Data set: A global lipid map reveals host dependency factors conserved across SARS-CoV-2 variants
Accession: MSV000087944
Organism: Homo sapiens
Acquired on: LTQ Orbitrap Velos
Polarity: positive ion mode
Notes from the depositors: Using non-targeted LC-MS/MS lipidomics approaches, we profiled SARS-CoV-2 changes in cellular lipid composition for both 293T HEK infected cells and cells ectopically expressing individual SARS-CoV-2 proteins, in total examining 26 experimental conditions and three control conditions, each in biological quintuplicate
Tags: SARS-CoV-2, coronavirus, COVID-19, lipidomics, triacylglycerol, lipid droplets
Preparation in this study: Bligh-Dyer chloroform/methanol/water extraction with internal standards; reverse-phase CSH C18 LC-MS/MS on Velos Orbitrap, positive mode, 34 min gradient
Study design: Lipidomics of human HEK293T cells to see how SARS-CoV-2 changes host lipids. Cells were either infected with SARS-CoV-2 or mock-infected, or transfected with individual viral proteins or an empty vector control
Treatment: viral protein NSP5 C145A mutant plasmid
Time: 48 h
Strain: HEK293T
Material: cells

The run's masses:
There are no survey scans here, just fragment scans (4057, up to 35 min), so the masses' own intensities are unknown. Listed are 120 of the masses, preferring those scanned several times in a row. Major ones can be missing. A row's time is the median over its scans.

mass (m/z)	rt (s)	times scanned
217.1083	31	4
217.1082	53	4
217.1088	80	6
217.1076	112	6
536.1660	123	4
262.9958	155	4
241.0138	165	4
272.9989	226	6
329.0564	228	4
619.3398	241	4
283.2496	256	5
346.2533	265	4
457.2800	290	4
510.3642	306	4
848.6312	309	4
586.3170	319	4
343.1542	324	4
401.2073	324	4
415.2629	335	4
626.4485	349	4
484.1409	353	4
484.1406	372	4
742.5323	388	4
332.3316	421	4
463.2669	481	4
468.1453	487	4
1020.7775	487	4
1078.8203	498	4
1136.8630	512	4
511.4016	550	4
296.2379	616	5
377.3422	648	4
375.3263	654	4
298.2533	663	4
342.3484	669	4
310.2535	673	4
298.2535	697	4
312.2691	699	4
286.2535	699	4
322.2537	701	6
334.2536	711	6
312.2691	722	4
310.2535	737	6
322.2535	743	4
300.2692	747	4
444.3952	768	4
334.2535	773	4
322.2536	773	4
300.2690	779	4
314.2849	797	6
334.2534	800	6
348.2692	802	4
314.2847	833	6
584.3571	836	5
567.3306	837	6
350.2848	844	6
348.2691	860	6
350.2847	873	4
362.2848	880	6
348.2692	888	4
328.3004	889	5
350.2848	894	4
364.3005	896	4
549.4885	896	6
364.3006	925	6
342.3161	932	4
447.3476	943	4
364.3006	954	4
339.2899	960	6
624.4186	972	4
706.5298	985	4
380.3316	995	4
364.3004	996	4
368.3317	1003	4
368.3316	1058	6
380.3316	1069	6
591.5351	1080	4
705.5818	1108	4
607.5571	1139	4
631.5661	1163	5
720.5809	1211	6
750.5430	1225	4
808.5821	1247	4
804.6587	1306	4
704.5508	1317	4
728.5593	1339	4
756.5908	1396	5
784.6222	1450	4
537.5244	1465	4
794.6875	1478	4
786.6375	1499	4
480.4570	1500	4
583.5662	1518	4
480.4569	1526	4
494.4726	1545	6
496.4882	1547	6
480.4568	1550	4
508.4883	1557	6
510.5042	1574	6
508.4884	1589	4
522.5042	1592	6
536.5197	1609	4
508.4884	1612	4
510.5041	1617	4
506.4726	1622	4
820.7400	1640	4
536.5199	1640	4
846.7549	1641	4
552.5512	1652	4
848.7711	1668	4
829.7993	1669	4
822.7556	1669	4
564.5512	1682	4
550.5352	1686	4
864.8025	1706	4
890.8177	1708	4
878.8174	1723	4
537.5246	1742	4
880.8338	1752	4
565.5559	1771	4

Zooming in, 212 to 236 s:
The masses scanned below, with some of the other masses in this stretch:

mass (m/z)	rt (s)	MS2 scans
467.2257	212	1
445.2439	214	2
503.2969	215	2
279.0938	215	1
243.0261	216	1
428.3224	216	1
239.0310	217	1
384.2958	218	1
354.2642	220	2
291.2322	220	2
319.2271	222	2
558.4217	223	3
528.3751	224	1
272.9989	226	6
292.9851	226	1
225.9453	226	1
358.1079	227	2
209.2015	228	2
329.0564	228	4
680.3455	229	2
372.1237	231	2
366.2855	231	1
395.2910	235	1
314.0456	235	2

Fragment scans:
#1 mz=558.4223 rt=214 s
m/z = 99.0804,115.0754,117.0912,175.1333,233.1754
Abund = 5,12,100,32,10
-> Tentatively PPG (9), CC(O)COC(C)COC(C)COC(C)COC(C)COC(C)COC(C)COC(C)COC(C)CO (C27H56O10, [M+NH4]+). (p = 0.67).
Fragment ions:
- 233.1754: C12H25O4+
- 175.1333: C9H19O3+
- 117.0912: C6H13O2+
- 115.0754: C6H11O2+
- 99.0804: C6H11O+
Possible structures for C27H56O10 [M+NH4]+ (probability):
- PPG (9), CC(O)COC(C)COC(C)COC(C)COC(C)COC(C)COC(C)COC(C)COC(C)CO: 0.67
- other: 0.33

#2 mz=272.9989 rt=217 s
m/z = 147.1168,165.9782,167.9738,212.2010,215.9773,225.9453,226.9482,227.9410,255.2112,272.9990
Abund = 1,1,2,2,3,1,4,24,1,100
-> Reads as inorganic or metal-containing ion. (p = 0.80)

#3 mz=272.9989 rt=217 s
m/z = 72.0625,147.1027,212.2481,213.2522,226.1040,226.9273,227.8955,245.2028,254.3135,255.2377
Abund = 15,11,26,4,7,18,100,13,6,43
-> Reads as inorganic or metal-containing ion. A better scan would help confirm this. (p = 0.78)

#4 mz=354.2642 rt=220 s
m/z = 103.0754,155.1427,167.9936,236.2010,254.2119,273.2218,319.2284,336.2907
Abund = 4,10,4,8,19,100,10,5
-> C20H36NO4+; most likely C20H32O4 as [M+NH4]+. No structure assigned. (p = 0.79).
Fragment ions:
- 319.2284: C20H31O3+ (H2O + NH3 lost)
- 273.2218: C19H29O+
- 254.2119: C15H28NO2+
- 236.2010: C15H26NO+
- 155.1427: C10H19O+
Possible structures for C20H32O4 [M+NH4]+ (probability):
- Dihydroagathic acid, C=C1CCC2C(C)(C(=O)O)CCCC2(C)C1CCC(C)CC(=O)O: 0.16
- CC1(C(=O)O)CCCC2(C)C3CCC4CC3(CCC12)CC4(O)CO: 0.06
- CC1CC2OC(=O)C3(C)CCCC(C)(C23)C1(O)CCC1CCOC1: 0.03
- other: 0.75

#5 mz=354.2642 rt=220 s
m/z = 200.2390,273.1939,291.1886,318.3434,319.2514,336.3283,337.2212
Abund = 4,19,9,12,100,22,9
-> The ion is C20H36NO4+. (p = 0.94).
Fragment ions:
- 319.2514: C20H33NO2+•
Possible structures (probability):
- Prostaglandin A1, CCCCCC(O)C=CC1C=CC(=O)C1CCCCCCC(=O)O as [M+NH4]+: 0.13
- CCCCCC(O)C=CC1CCC(=NO)C1CCCCCCC(=O)O as [M+H]+: 0.05
- CC1C(O)CCC2CC(CCCCCCCC(O)CC(=O)[O-])CC=[N+]21 as [M+H]+: 0.03
- other: 0.79

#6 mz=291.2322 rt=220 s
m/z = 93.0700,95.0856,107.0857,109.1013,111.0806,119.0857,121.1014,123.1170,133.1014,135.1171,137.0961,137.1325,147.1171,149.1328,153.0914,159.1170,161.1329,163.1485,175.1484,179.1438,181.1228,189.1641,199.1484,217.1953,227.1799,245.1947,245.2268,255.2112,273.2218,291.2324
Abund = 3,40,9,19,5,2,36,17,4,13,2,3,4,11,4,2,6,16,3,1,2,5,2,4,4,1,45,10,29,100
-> C19H31O2+; most likely C19H30O2 as [M+H]+. No structure assigned. (p = 0.84).
Fragment ions:
- 291.2324: precursor
- 273.2218: C19H29O+ (H2O lost)
- 255.2112: C19H27+ (2 H2O lost)
- 245.2268: C18H29+ (CH2O2 lost)
- 227.1799: C17H23+
- 217.1953: C16H25+ (C3H6O2 lost)
- 189.1641: C14H21+
- 175.1484: C13H19+
- 163.1485: C12H19+
- 161.1329: C12H17+
- 153.0914: C9H13O2+
- 149.1328: C11H17+
- 147.1171: C11H15+
- 137.1325: C10H17+
- 135.1171: C10H15+
- 133.1014: C10H13+
- 123.1170: C9H15+
- 121.1014: C9H13+
- 119.0857: C9H11+
- 111.0806: C7H11O+
- 109.1013: C8H13+
- 107.0857: C8H11+
- 95.0856: C7H11+
- 93.0700: C7H9+
Possible structures for C19H30O2 [M+H]+ (probability):
- C=C1CCC2C(C)(CCC3C(C)(C(=O)O)CCCC23C)C1: 0.07
- C=CCCCC1C(=C)CCC2C(C)(C(=O)O)CCCC12C: 0.05
- CC1CC23CC1CCC2C1(C)CCCC(C)(C(=O)O)C1C3: 0.03
- other: 0.85

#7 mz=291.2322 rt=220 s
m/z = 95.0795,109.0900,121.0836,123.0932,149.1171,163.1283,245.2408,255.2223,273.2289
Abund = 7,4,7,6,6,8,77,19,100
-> The ion is C19H31O2+. A better scan would help confirm this. Much of the strong signal is not assigned to this ion.

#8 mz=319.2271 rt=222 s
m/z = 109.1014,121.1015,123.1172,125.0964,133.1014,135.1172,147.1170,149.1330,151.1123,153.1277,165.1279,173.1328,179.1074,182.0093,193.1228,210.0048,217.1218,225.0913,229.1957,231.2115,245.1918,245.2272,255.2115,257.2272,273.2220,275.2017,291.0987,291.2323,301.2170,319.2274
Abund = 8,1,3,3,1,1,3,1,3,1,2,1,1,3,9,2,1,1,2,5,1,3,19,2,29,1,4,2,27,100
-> C20H31O3+; most likely C20H30O3 as [M+H]+. No structure assigned. (p = 0.74).
Fragment ions:
- 319.2274: precursor
- 301.2170: C20H29O2+ (H2O lost)
- 291.2323: C19H31O2+ (CO lost)
- 273.2220: C19H29O+ (CH2O2 lost)
- 257.2272: C19H29+ (CH2O3 lost)
- 255.2115: C19H27+ (CH2O2 + H2O lost)
- 245.2272: C18H29+ (C2H2O3 lost)
- 231.2115: C17H27+ (C3H4O3 lost)
- 229.1957: C17H25+ (C3H6O3 lost)
- 193.1228: C12H17O2+
- 179.1074: C11H15O2+
- 173.1328: C13H17+
- 165.1279: C11H17O+
- 151.1123: C10H15O+
- 149.1330: C11H17+
- 147.1170: C11H15+
- 135.1172: C10H15+
- 125.0964: C8H13O+
- 123.1172: C9H15+
- 109.1014: C8H13+
Possible structures (probability):
- Isosteviol, CC12CCC3C(CCC4C(C)(C(=O)O)CCCC34C)(CC1=O)C2 as [M+H]+: 0.12
- Steviol, C=C1CC23CCC4C(C)(C(=O)O)CCCC4(C)C2CCC1(O)C3 as [M+H]+: 0.09
- C=C1CCC2C(C)(C(=O)O)CCCC2(C)C1CCC(=CCO)CO as [M+H-H2O]+: 0.07
- CC(C)C1=CC2(O)CCC3C(C)(C)CCCC34C(=O)OC24CC1 as [M+H]+: 0.05
- other: 0.67

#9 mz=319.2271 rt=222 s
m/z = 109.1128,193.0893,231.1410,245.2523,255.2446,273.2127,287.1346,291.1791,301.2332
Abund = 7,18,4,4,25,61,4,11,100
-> The ion is C20H31O3+. A better scan would help confirm this. Much of the strong signal is not assigned to this ion.

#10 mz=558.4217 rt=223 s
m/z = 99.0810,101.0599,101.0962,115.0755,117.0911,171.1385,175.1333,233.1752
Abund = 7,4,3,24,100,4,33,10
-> Tentatively PPG (9), CC(O)COC(C)COC(C)COC(C)COC(C)COC(C)COC(C)COC(C)COC(C)CO (C27H56O10, [M+NH4]+). (p = 0.66). Likely class: Organooxygen compounds.
Fragment ions:
- 233.1752: C12H25O4+
- 175.1333: C9H19O3+
- 117.0911: C6H13O2+
- 115.0755: C6H11O2+
- 99.0810: C6H11O+
Possible structures for C27H56O10 [M+NH4]+ (probability):
- PPG (9), CC(O)COC(C)COC(C)COC(C)COC(C)COC(C)COC(C)COC(C)COC(C)CO: 0.66
- other: 0.34

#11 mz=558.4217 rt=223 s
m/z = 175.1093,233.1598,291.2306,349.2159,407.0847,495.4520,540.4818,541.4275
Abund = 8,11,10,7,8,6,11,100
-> The ion is C27H60NO10+. A better scan would help confirm this. Much of the strong signal is not assigned to this ion.

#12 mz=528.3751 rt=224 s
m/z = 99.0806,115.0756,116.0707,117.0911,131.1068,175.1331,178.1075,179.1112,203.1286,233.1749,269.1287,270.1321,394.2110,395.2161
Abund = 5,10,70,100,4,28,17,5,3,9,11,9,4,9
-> Fragments with one fitting formula: 117.0911 C6H13O2+, 116.0707 C5H10NO2+, 115.0756 C6H11O2+, 99.0806 C6H11O+. Candidate ion formulas, none certain: C25H54NO10+ 0.49.

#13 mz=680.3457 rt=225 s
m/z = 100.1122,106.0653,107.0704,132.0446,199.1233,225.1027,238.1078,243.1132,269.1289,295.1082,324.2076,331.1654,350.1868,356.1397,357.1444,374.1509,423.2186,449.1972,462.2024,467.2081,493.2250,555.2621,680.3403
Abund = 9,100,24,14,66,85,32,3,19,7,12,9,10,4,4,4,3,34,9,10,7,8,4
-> C39H46N5O6+; most likely C39H45N5O6 as [M+H]+. No structure assigned. (p = 0.76).
Fragment ions:
- 680.3403: precursor
- 555.2621: C32H35N4O5+
- 493.2250: C30H29N4O3+
- 467.2081: C28H27N4O3+
- 462.2024: C26H28N3O5+
- 374.1509: C22H20N3O3+
- 357.1444: C19H21N2O5+
- 356.1397: C22H18N3O2+
- 350.1868: C21H24N3O2+
- 331.1654: C18H23N2O4+
- 324.2076: C20H26N3O+
- 295.1082: C17H15N2O3+
- 269.1289: C16H17N2O2+
- 238.1078: C12H16NO4+
- 225.1027: C14H13N2O+
- 199.1233: C13H15N2+
- 132.0446: C8H6NO+
- 106.0653: C7H8N+
- 100.1122: C6H14N+

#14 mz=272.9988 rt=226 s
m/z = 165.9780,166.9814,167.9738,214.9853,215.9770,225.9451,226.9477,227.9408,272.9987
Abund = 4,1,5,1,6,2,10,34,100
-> Reads as inorganic or metal-containing ion. (p = 0.80)

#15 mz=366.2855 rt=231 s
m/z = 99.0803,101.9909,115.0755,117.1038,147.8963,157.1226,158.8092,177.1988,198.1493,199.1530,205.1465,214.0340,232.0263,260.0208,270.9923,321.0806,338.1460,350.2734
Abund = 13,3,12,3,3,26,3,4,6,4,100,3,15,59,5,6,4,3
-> Ion formula probably C18H40NO6+. Another ion of the same compound would help confirm this. Much of the strong signal is not assigned to this ion.

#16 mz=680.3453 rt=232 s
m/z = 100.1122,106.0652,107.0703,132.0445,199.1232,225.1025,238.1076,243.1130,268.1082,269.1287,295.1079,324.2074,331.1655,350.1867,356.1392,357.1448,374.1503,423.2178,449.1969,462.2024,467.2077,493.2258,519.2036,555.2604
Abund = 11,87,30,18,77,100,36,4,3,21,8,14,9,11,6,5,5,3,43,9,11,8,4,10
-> C39H46N5O6+; most likely C39H45N5O6 as [M+H]+. No structure assigned. (p = 0.76).
Fragment ions:
- 555.2604: C32H35N4O5+
- 467.2077: C28H27N4O3+
- 462.2024: C26H28N3O5+
- 374.1503: C22H20N3O3+
- 357.1448: C19H21N2O5+
- 356.1392: C22H18N3O2+
- 350.1867: C21H24N3O2+
- 331.1655: C18H23N2O4+
- 324.2074: C20H26N3O+
- 295.1079: C17H15N2O3+
- 269.1287: C16H17N2O2+
- 238.1076: C12H16NO4+
- 225.1025: C14H13N2O+
- 199.1232: C13H15N2+
- 132.0445: C8H6NO+
- 106.0652: C7H8N+
- 100.1122: C6H14N+

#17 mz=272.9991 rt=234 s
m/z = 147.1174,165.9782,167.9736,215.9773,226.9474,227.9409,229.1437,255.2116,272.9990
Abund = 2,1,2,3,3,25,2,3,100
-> Reads as inorganic or metal-containing ion. (p = 0.80)

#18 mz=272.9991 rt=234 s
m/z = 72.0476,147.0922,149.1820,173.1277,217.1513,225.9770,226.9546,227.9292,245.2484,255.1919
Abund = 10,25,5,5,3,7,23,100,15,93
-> Reads as inorganic or metal-containing ion. A better scan would help confirm this. (p = 0.78)

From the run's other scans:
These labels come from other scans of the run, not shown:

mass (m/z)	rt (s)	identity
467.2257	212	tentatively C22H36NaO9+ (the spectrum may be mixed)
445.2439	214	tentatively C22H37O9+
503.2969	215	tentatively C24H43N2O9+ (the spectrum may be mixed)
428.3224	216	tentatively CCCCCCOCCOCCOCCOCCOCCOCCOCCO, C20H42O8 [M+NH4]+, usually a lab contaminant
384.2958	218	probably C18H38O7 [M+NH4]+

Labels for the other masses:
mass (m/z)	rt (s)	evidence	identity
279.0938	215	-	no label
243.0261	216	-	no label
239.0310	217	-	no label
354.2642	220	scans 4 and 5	probably C20H32O4 [M+NH4]+
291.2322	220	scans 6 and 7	probably C19H30O2 [M+H]+
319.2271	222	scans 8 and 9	probably C20H30O3 [M+H]+
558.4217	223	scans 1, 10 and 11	tentatively PPG (9), C27H56O10 [M+NH4]+, usually a lab contaminant
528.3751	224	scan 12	no label
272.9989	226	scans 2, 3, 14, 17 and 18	probably an inorganic or metal-containing ion
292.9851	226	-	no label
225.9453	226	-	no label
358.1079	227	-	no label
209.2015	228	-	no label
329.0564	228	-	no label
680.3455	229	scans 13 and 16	probably C39H45N5O6 [M+H]+
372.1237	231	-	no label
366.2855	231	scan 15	tentatively C18H40NO6+ (the spectrum may be mixed)
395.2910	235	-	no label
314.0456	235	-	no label